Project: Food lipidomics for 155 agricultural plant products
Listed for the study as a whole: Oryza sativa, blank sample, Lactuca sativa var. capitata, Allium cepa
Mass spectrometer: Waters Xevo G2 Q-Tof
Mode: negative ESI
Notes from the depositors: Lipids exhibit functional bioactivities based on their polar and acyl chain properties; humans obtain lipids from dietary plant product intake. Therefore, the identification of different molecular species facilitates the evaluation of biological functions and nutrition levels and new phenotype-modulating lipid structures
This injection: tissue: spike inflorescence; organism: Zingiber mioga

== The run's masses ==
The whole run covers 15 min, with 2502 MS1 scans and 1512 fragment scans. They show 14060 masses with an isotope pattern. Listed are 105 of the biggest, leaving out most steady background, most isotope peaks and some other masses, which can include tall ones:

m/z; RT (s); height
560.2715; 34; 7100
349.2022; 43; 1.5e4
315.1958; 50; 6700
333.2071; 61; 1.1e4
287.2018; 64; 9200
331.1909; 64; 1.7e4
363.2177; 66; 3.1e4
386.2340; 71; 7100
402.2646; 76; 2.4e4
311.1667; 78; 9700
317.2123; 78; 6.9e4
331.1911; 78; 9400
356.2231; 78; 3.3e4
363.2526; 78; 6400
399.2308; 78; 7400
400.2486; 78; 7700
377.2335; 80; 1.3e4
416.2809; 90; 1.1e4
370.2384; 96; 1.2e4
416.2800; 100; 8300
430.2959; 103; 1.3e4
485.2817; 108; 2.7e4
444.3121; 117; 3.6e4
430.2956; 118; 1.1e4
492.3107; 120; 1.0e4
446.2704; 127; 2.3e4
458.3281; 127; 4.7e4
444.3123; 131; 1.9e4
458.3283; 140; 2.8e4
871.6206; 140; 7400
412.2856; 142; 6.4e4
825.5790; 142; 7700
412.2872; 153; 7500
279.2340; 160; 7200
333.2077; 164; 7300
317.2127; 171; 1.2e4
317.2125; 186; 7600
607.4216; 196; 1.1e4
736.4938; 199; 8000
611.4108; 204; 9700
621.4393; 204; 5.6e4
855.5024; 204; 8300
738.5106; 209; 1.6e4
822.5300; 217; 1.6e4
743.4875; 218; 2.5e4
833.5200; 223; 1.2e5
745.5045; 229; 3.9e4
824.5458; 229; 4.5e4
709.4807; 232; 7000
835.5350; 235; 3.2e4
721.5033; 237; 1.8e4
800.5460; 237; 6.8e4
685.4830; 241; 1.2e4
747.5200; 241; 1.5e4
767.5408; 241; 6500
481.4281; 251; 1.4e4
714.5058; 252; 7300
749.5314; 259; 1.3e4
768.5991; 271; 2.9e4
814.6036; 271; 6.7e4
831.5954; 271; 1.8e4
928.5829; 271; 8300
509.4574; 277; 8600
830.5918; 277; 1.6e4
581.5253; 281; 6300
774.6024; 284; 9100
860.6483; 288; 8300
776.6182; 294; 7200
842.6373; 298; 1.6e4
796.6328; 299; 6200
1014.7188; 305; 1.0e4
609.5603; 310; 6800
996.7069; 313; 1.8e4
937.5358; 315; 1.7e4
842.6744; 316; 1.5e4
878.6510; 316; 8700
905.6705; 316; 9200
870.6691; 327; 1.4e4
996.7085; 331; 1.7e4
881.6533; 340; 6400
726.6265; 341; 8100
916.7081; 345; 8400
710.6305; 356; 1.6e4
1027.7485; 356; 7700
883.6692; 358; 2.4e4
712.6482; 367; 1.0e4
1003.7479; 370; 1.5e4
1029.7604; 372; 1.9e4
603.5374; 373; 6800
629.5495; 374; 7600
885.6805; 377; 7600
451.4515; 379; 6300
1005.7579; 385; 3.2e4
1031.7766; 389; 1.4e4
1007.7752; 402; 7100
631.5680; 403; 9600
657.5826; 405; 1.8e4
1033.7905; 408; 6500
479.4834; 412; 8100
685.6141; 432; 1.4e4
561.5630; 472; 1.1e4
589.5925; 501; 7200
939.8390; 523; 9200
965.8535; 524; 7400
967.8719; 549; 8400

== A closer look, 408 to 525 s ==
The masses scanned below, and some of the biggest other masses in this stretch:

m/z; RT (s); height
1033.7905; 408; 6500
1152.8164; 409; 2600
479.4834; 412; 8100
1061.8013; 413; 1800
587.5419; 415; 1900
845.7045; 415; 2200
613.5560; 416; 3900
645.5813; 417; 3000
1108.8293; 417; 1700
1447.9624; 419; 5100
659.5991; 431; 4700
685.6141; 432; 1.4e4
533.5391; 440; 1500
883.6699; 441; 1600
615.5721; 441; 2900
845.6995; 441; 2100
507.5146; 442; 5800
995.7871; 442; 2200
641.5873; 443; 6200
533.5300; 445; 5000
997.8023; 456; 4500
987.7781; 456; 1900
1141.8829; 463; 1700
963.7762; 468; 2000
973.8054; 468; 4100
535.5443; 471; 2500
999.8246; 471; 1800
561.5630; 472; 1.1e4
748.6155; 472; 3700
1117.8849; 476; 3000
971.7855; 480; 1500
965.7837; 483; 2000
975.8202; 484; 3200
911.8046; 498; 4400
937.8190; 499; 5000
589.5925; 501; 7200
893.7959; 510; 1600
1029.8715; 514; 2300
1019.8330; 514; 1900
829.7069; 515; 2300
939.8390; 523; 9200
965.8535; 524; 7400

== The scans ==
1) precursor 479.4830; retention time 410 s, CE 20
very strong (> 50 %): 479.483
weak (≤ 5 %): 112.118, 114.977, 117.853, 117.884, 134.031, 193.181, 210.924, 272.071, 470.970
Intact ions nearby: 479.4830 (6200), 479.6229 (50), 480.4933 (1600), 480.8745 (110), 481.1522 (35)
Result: Ion formula probably C32H63O2-.

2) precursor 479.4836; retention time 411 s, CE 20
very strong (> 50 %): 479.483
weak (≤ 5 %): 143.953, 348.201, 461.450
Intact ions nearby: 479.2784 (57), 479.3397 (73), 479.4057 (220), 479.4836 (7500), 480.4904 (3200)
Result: Ion formula probably C32H63O2-.

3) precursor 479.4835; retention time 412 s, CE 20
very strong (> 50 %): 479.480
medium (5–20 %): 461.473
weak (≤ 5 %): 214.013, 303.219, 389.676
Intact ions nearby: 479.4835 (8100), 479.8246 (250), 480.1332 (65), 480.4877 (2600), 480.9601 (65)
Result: C32H63O2-; most likely C32H64O2 as [M-H]-. No structure assigned. Class: Fatty Acyls.
Peak assignments:
  m/z 461.473 C32H61O- (loss of H2O)
  m/z 479.480 C32H63O2- (precursor)

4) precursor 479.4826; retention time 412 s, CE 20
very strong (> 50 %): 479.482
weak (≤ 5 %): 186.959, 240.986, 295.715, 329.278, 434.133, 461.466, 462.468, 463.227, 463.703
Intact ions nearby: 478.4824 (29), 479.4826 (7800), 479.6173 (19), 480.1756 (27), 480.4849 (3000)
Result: Ion formula probably C32H63O2-. A better scan would help confirm this.

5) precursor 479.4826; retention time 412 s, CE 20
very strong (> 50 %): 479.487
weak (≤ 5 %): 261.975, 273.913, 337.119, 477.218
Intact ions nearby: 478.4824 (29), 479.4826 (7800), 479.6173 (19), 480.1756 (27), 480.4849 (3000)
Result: Ion formula probably C32H63O2-.

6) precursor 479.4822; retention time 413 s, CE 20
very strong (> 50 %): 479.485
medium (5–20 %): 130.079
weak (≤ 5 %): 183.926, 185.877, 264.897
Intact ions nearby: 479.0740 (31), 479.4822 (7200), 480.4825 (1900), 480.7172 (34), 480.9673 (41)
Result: Ion formula probably C32H63O2-.

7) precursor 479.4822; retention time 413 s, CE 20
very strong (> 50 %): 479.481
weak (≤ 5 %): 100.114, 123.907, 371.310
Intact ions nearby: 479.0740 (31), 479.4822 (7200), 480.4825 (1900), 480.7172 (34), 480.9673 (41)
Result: Ion formula probably C32H63O2-. A better scan would help confirm this.

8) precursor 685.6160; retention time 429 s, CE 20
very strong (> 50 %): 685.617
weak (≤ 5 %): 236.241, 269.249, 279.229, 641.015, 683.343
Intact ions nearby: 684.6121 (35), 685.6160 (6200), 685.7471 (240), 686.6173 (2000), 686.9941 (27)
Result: Ion formula probably C45H81O4-.

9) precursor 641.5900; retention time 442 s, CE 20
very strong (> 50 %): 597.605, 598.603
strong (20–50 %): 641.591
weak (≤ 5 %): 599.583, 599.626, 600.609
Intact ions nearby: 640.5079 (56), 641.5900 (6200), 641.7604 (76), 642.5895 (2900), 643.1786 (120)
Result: Ion formula probably C43H77O3-. A better scan would help confirm this.

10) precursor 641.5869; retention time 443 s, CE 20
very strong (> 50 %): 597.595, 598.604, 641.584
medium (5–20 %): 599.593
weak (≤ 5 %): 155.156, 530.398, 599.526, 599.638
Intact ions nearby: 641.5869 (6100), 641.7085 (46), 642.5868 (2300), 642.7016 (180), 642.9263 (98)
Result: Ion formula probably C43H77O3-. Class: Benzene and substituted derivatives.
Peak assignments:
  m/z 597.595 C42H77O- (loss of CO2)
  m/z 641.584 C43H77O3- (precursor)
Possible structures for C43H78O3 [M-H]- (probability):
  13% (2,3-dioctadecylphenyl) hydrogen carbonate, CCCCCCCCCCCCCCCCCCc1cccc(OC(=O)O)c1CCCCCCCCCCCCCCCCCC
  87% none of these

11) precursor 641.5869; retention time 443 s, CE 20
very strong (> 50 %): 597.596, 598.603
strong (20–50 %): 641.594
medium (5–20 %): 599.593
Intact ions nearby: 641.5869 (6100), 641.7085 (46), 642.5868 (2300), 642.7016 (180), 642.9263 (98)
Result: Ion formula probably C43H77O3-. Class: Benzene and substituted derivatives.
Peak assignments:
  m/z 597.596 C42H77O- (loss of CO2)
  m/z 641.594 C43H77O3- (precursor)
Possible structures for C43H78O3 [M-H]- (probability):
  13% (2,3-dioctadecylphenyl) hydrogen carbonate, CCCCCCCCCCCCCCCCCCc1cccc(OC(=O)O)c1CCCCCCCCCCCCCCCCCC
  87% none of these

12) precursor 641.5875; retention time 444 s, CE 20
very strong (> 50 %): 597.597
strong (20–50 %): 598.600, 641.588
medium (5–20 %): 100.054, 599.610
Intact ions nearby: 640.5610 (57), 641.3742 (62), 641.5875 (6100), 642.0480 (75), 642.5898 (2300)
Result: Ion formula probably C43H77O3-. A better scan would help confirm this.
Peak assignments:
  m/z 597.597 C42H77O- (loss of CO2)
  m/z 641.588 C43H77O3- (precursor)

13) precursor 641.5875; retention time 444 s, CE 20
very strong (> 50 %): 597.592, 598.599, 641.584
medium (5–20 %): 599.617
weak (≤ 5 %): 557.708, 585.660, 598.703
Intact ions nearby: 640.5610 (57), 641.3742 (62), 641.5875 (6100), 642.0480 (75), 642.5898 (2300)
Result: Ion formula probably C43H77O3-. A better scan would help confirm this.

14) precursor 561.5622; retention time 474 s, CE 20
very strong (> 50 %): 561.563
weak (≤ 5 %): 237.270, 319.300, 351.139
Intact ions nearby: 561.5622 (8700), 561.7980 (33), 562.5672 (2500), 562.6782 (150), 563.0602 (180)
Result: Ion formula probably C38H73O2-.
Peak assignments:
  m/z 319.300 C22H39O-
  m/z 561.563 C38H73O2- (precursor)
Possible structures for C38H74O2 [M-H]- (probability):
  8% hexadecyl (Z)-docos-13-enoate, CCCCCCCCC=CCCCCCCCCCCCC(=O)OCCCCCCCCCCCCCCCC
  3% icosan-9-yl (Z)-octadec-9-enoate, CCCCCCCCC=CCCCCCCCC(=O)OC(CCCCCCCC)CCCCCCCCCCC
  89% none of these

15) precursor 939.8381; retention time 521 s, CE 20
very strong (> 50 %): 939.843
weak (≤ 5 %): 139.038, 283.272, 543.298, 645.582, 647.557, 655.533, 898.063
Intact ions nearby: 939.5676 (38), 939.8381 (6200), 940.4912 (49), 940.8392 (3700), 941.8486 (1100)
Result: Ion formula probably C61H111O6-. A better scan would help confirm this.

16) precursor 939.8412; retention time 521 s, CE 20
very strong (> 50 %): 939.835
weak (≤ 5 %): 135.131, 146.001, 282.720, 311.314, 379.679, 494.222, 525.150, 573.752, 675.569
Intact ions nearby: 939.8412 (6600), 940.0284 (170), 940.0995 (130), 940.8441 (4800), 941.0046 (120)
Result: Ion formula probably C61H111O6-. A better scan would help confirm this.

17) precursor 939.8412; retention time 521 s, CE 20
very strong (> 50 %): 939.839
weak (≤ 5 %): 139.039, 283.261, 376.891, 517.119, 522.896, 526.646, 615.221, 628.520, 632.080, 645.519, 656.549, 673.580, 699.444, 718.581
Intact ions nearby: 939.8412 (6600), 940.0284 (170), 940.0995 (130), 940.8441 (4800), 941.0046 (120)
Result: Ion formula probably C61H111O6-.

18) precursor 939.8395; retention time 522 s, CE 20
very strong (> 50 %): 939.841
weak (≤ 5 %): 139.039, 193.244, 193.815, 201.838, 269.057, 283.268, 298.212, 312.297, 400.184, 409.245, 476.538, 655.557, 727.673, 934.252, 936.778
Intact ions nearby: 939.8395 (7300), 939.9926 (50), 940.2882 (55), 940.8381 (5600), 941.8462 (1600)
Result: Ion formula probably C61H111O6-.

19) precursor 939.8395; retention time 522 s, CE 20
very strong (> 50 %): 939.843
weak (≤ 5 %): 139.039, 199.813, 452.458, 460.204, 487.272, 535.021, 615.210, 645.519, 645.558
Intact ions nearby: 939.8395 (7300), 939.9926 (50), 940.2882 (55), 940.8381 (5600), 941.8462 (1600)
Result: Ion formula probably C61H111O6-. A better scan would help confirm this.

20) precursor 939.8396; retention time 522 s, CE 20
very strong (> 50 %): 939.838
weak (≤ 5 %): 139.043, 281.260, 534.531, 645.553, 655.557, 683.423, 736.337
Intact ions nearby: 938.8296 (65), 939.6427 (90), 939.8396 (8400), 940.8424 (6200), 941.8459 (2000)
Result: Ion formula probably C61H111O6-. A better scan would help confirm this.

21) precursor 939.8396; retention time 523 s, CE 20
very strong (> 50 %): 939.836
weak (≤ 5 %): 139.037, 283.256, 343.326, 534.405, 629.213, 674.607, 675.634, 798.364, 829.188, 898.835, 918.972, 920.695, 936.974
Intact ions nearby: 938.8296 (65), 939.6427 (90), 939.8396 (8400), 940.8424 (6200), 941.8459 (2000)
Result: Ion formula probably C61H111O6-. A better scan would help confirm this.

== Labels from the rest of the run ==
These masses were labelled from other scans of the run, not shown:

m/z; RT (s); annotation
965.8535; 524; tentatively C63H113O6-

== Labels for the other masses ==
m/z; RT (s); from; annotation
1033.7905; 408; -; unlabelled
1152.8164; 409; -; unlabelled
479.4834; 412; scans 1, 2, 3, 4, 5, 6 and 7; probably C32H64O2 [M-H]-
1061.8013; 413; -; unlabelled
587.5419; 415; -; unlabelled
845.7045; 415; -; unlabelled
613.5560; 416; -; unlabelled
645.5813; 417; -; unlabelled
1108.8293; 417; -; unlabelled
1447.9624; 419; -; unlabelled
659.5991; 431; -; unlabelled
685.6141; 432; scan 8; tentatively C45H81O4-
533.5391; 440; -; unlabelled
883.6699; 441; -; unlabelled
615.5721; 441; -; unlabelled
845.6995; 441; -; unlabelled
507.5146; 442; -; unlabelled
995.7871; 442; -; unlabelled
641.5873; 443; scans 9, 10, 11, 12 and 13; tentatively C43H77O3-
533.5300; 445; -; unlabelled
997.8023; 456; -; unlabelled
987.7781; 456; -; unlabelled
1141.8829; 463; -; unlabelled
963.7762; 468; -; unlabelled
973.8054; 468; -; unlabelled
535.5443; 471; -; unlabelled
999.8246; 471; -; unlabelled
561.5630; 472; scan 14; tentatively C38H73O2-
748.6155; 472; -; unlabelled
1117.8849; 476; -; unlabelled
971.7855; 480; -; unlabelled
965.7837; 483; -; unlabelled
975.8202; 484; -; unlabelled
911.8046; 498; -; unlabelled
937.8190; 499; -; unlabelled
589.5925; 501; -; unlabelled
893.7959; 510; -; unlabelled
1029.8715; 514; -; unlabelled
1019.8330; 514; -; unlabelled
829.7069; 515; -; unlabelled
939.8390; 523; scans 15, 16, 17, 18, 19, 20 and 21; tentatively C61H111O6-